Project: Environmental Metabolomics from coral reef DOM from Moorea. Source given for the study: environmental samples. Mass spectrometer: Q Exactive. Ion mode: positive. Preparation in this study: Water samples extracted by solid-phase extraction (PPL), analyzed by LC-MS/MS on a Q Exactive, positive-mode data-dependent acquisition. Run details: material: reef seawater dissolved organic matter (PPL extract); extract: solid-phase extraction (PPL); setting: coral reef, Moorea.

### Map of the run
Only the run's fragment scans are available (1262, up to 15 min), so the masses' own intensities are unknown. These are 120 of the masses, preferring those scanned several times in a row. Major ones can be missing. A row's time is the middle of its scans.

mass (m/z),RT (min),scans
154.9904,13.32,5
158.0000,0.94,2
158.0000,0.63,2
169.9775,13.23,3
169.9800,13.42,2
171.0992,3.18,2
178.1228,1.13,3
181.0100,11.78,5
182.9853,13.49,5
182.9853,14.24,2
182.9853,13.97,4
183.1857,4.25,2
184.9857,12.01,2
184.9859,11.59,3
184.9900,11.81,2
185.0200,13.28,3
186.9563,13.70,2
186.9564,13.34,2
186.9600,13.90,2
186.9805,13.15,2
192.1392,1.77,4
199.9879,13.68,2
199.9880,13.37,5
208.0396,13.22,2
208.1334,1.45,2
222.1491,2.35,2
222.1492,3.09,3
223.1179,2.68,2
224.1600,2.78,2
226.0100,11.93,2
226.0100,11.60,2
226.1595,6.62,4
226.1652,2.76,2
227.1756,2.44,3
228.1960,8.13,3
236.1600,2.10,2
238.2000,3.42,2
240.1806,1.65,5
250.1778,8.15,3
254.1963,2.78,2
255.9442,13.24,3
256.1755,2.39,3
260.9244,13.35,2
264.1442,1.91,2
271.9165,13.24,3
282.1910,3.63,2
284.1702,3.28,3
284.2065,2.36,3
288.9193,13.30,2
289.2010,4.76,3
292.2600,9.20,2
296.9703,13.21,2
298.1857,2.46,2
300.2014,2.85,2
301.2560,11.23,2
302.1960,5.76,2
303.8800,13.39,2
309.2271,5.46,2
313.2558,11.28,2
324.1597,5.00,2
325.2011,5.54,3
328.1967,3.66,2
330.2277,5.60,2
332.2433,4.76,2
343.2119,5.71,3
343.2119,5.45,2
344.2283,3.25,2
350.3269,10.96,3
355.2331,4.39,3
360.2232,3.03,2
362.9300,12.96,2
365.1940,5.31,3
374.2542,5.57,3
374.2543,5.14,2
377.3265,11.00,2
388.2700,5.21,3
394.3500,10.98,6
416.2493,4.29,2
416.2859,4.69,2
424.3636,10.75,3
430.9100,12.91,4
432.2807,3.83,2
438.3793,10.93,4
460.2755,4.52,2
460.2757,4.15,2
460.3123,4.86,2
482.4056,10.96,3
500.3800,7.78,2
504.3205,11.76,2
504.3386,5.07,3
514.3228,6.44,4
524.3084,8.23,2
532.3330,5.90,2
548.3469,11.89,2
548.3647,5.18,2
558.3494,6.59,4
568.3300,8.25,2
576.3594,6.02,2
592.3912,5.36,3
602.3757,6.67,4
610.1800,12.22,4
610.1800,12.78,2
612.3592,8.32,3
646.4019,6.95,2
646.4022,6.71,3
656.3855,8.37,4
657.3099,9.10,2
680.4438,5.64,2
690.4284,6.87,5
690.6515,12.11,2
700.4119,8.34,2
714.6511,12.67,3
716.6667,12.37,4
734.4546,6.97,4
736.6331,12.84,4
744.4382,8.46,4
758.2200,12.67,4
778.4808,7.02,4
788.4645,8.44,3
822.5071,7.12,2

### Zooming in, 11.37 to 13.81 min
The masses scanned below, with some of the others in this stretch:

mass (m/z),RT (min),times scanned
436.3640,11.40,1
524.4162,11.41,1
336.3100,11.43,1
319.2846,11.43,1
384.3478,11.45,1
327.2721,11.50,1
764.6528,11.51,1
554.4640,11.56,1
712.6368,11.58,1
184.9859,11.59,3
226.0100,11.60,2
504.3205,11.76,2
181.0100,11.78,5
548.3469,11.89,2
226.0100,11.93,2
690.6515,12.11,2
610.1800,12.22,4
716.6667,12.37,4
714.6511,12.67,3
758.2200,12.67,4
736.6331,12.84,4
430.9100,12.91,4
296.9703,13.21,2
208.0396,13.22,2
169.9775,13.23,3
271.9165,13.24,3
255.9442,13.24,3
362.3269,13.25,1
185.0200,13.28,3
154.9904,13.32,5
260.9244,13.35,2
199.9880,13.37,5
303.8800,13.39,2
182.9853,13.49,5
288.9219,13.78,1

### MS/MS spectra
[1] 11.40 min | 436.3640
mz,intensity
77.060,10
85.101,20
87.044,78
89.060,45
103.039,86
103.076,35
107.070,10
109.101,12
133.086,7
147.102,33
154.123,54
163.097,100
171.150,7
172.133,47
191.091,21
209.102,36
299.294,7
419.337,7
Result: Ion formula C23H50NO6+; adduct and structure open.
Peak assignments:
419.337: C23H47O6+ (loss of NH3)
299.294: C19H39O2+
209.102: C8H17O6+
191.091: C8H15O5+
172.133: C9H18NO2+
163.097: C7H15O4+
154.123: C9H16NO+
147.102: C7H15O3+
109.101: C8H13+
107.070: C4H11O3+
103.076: C5H11O2+
103.039: C4H7O3+
87.044: C4H7O2+
85.101: C6H13+
77.060: C3H9O2+

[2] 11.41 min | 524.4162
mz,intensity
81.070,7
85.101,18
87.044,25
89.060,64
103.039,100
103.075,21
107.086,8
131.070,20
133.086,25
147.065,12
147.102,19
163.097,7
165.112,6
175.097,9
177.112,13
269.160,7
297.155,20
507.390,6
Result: Likely formula C27H54O8 ([M+NH4]+, ion C27H58NO8+). Class: Carboxylic acids and derivatives.
Peak assignments:
507.390: C27H55O8+ (loss of NH3)
297.155: C12H25O8+
269.160: C11H25O7+
175.097: C8H15O4+
165.112: C7H17O4+
163.097: C7H15O4+
147.102: C7H15O3+
147.065: C6H11O4+
131.070: C6H11O3+
107.086: C8H11+
103.075: C5H11O2+
103.039: C4H7O3+
87.044: C4H7O2+
85.101: C6H13+
81.070: C6H9+

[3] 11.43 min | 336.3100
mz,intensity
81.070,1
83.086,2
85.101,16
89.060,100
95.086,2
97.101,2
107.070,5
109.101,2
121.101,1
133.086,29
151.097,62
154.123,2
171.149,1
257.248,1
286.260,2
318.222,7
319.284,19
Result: [M+NH4]+ of C18H38O4; probably Triethylene Glycol Monododecyl Ether, CCCCCCCCCCCCOCCOCCOCCO or a near isomer. Class: Organooxygen compounds.
Peak assignments:
319.284: C18H39O4+ (loss of NH3)
151.097: C6H15O4+
107.070: C4H11O3+
85.101: C6H13+

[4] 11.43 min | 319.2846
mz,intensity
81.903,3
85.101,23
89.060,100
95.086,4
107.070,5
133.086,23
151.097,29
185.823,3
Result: Comes out with scan 3, and together they fit one molecule, C18H38O4, as [M+NH4]+ there and [M+H]+ here. C18H38O4, [M+H]+: Triethylene Glycol Monododecyl Ether or an isomer (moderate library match). C(COCCOCCO)OCCCCCCCCCCCC The spectrum does not place double bonds or branches.
Peak assignments:
151.097: C6H15O4+
107.070: C4H11O3+
85.101: C6H13+

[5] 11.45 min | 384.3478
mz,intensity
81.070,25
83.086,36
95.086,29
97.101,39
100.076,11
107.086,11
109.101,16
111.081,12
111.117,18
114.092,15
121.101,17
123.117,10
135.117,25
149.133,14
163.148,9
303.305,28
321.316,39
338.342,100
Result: Likely formula C23H45NO3 ([M+H]+, ion C23H46NO3+).
Peak assignments:
338.342: C22H44NO+ (loss of CH2O2)
321.316: C22H41O+ (loss of CH5NO2)
303.305: C22H39+
163.148: C12H19+
149.133: C11H17+
135.117: C10H15+
123.117: C9H15+
121.101: C9H13+
114.092: C6H12NO+
111.117: C8H15+
111.081: C7H11O+
109.101: C8H13+
107.086: C8H11+
100.076: C5H10NO+
97.101: C7H13+
95.086: C7H11+
83.086: C6H11+
81.070: C6H9+
Ranked candidates for C23H45NO3 [M+H]+:
23-amino-23-oxotricosanoic acid, NC(=O)CCCCCCCCCCCCCCCCCCCCCC(=O)O 14%
none of these 86%

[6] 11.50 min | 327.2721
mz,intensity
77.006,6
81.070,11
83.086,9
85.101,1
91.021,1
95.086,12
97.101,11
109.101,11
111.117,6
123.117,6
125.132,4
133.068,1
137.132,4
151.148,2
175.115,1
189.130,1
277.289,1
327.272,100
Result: Ion formula probably C20H39OS+.
Peak assignments:
327.272: C20H39OS+ precursor
277.289: C20H37+ (loss of H2OS)
189.130: C10H21OS+
175.115: C9H19OS+
151.148: C11H19+
137.132: C10H17+
133.068: C6H13OS+
125.132: C9H17+
123.117: C9H15+
111.117: C8H15+
109.101: C8H13+
97.101: C7H13+
95.086: C7H11+
91.021: C3H7OS+
85.101: C6H13+
83.086: C6H11+
81.070: C6H9+
77.006: C2H5OS+

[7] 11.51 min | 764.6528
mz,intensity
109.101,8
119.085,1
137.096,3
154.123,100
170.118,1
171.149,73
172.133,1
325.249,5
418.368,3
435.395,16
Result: By mass alone: 171.149 C9H19N2O+, 154.123 C9H16NO+, 109.101 C8H13+. No confident formula. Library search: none.

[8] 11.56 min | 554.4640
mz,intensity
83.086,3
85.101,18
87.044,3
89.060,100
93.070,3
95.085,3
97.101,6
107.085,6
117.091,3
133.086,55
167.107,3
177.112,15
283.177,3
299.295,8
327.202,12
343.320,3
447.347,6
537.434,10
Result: Likely formula C29H60O8 ([M+NH4]+, ion C29H64NO8+). Class: Organooxygen compounds.
Peak assignments:
327.202: C14H31O8+
299.295: C19H39O2+
107.085: C8H11+
97.101: C7H13+
85.101: C6H13+
Ranked candidates for C29H60O8 [M+NH4]+:
CCCCCCCCCCCCCCCOCCOCCOCCOCCOCCOCCOCCO 48%
none of these 52%

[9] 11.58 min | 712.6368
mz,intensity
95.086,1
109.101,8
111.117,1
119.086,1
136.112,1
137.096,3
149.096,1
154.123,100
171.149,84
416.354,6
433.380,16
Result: By mass alone: 171.149 C9H19N2O+, 154.123 C9H16NO+, 109.101 C8H13+. Tentative formulas, best first: C45H82N3O3+ 0.09. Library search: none.

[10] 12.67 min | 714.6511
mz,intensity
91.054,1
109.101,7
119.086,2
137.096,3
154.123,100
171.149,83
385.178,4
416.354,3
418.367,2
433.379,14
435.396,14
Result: By mass alone: 171.149 C9H19N2O+, 154.123 C9H16NO+, 109.101 C8H13+. Tentative formulas, best first: C45H84N3O3+ 0.25. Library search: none.

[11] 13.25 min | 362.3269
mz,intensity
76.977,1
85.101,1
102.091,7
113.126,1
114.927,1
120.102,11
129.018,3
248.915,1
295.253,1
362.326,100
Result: Ion formula C20H44NO4+; adduct and structure open.
Peak assignments:
362.326: C20H44NO4+ precursor
120.102: C5H14NO2+
102.091: C5H12NO+
85.101: C6H13+

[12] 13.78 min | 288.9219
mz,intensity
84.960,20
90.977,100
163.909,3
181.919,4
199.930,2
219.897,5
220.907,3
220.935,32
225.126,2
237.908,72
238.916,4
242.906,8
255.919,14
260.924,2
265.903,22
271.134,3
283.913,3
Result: Likely inorganic or metal-containing ion.

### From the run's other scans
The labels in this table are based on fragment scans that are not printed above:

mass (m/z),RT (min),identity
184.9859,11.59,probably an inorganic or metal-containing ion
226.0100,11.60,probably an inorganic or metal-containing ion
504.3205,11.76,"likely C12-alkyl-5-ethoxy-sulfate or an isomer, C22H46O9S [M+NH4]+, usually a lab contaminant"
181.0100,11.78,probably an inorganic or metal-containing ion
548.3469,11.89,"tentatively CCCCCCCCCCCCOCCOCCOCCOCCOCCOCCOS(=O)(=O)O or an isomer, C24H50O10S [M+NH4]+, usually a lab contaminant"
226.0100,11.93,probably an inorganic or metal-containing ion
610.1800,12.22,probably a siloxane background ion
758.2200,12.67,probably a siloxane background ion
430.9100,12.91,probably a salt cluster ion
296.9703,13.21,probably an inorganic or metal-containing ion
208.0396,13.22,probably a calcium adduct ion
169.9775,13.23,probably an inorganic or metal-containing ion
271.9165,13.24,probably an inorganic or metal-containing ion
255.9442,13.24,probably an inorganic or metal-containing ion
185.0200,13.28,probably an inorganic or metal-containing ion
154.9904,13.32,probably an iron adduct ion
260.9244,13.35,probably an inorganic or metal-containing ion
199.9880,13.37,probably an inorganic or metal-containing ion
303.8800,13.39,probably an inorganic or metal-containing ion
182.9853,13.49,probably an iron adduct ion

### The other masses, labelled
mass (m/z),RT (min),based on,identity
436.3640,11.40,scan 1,C23H50NO6+
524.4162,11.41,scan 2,probably C27H54O8 [M+NH4]+
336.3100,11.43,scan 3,"likely Triethylene Glycol Monododecyl Ether or an isomer, C18H38O4 [M+NH4]+, usually a lab contaminant"
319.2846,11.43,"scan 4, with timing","probably [M+H]+ of the molecule that gives 336.3100 (likely Triethylene Glycol Monododecyl Ether or an isomer), usually a lab contaminant"
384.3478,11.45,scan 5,probably C23H45NO3 [M+H]+
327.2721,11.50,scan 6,tentatively C20H39OS+
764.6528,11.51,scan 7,not assigned
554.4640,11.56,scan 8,"probably C29H60O8 [M+NH4]+, in a PEG-type series, so probably a contaminant"
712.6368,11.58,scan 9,not assigned
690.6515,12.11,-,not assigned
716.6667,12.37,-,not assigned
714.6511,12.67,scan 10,not assigned
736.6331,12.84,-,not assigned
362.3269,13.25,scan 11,C20H44NO4+
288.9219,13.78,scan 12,probably an inorganic or metal-containing ion

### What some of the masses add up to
- At 11.43 min, 2 masses probably come from one molecule, likely Triethylene Glycol Monododecyl Ether or an isomer (C18H38O4), usually a lab contaminant: 336.3100 [M+NH4]+ and 319.2846 [M+H]+.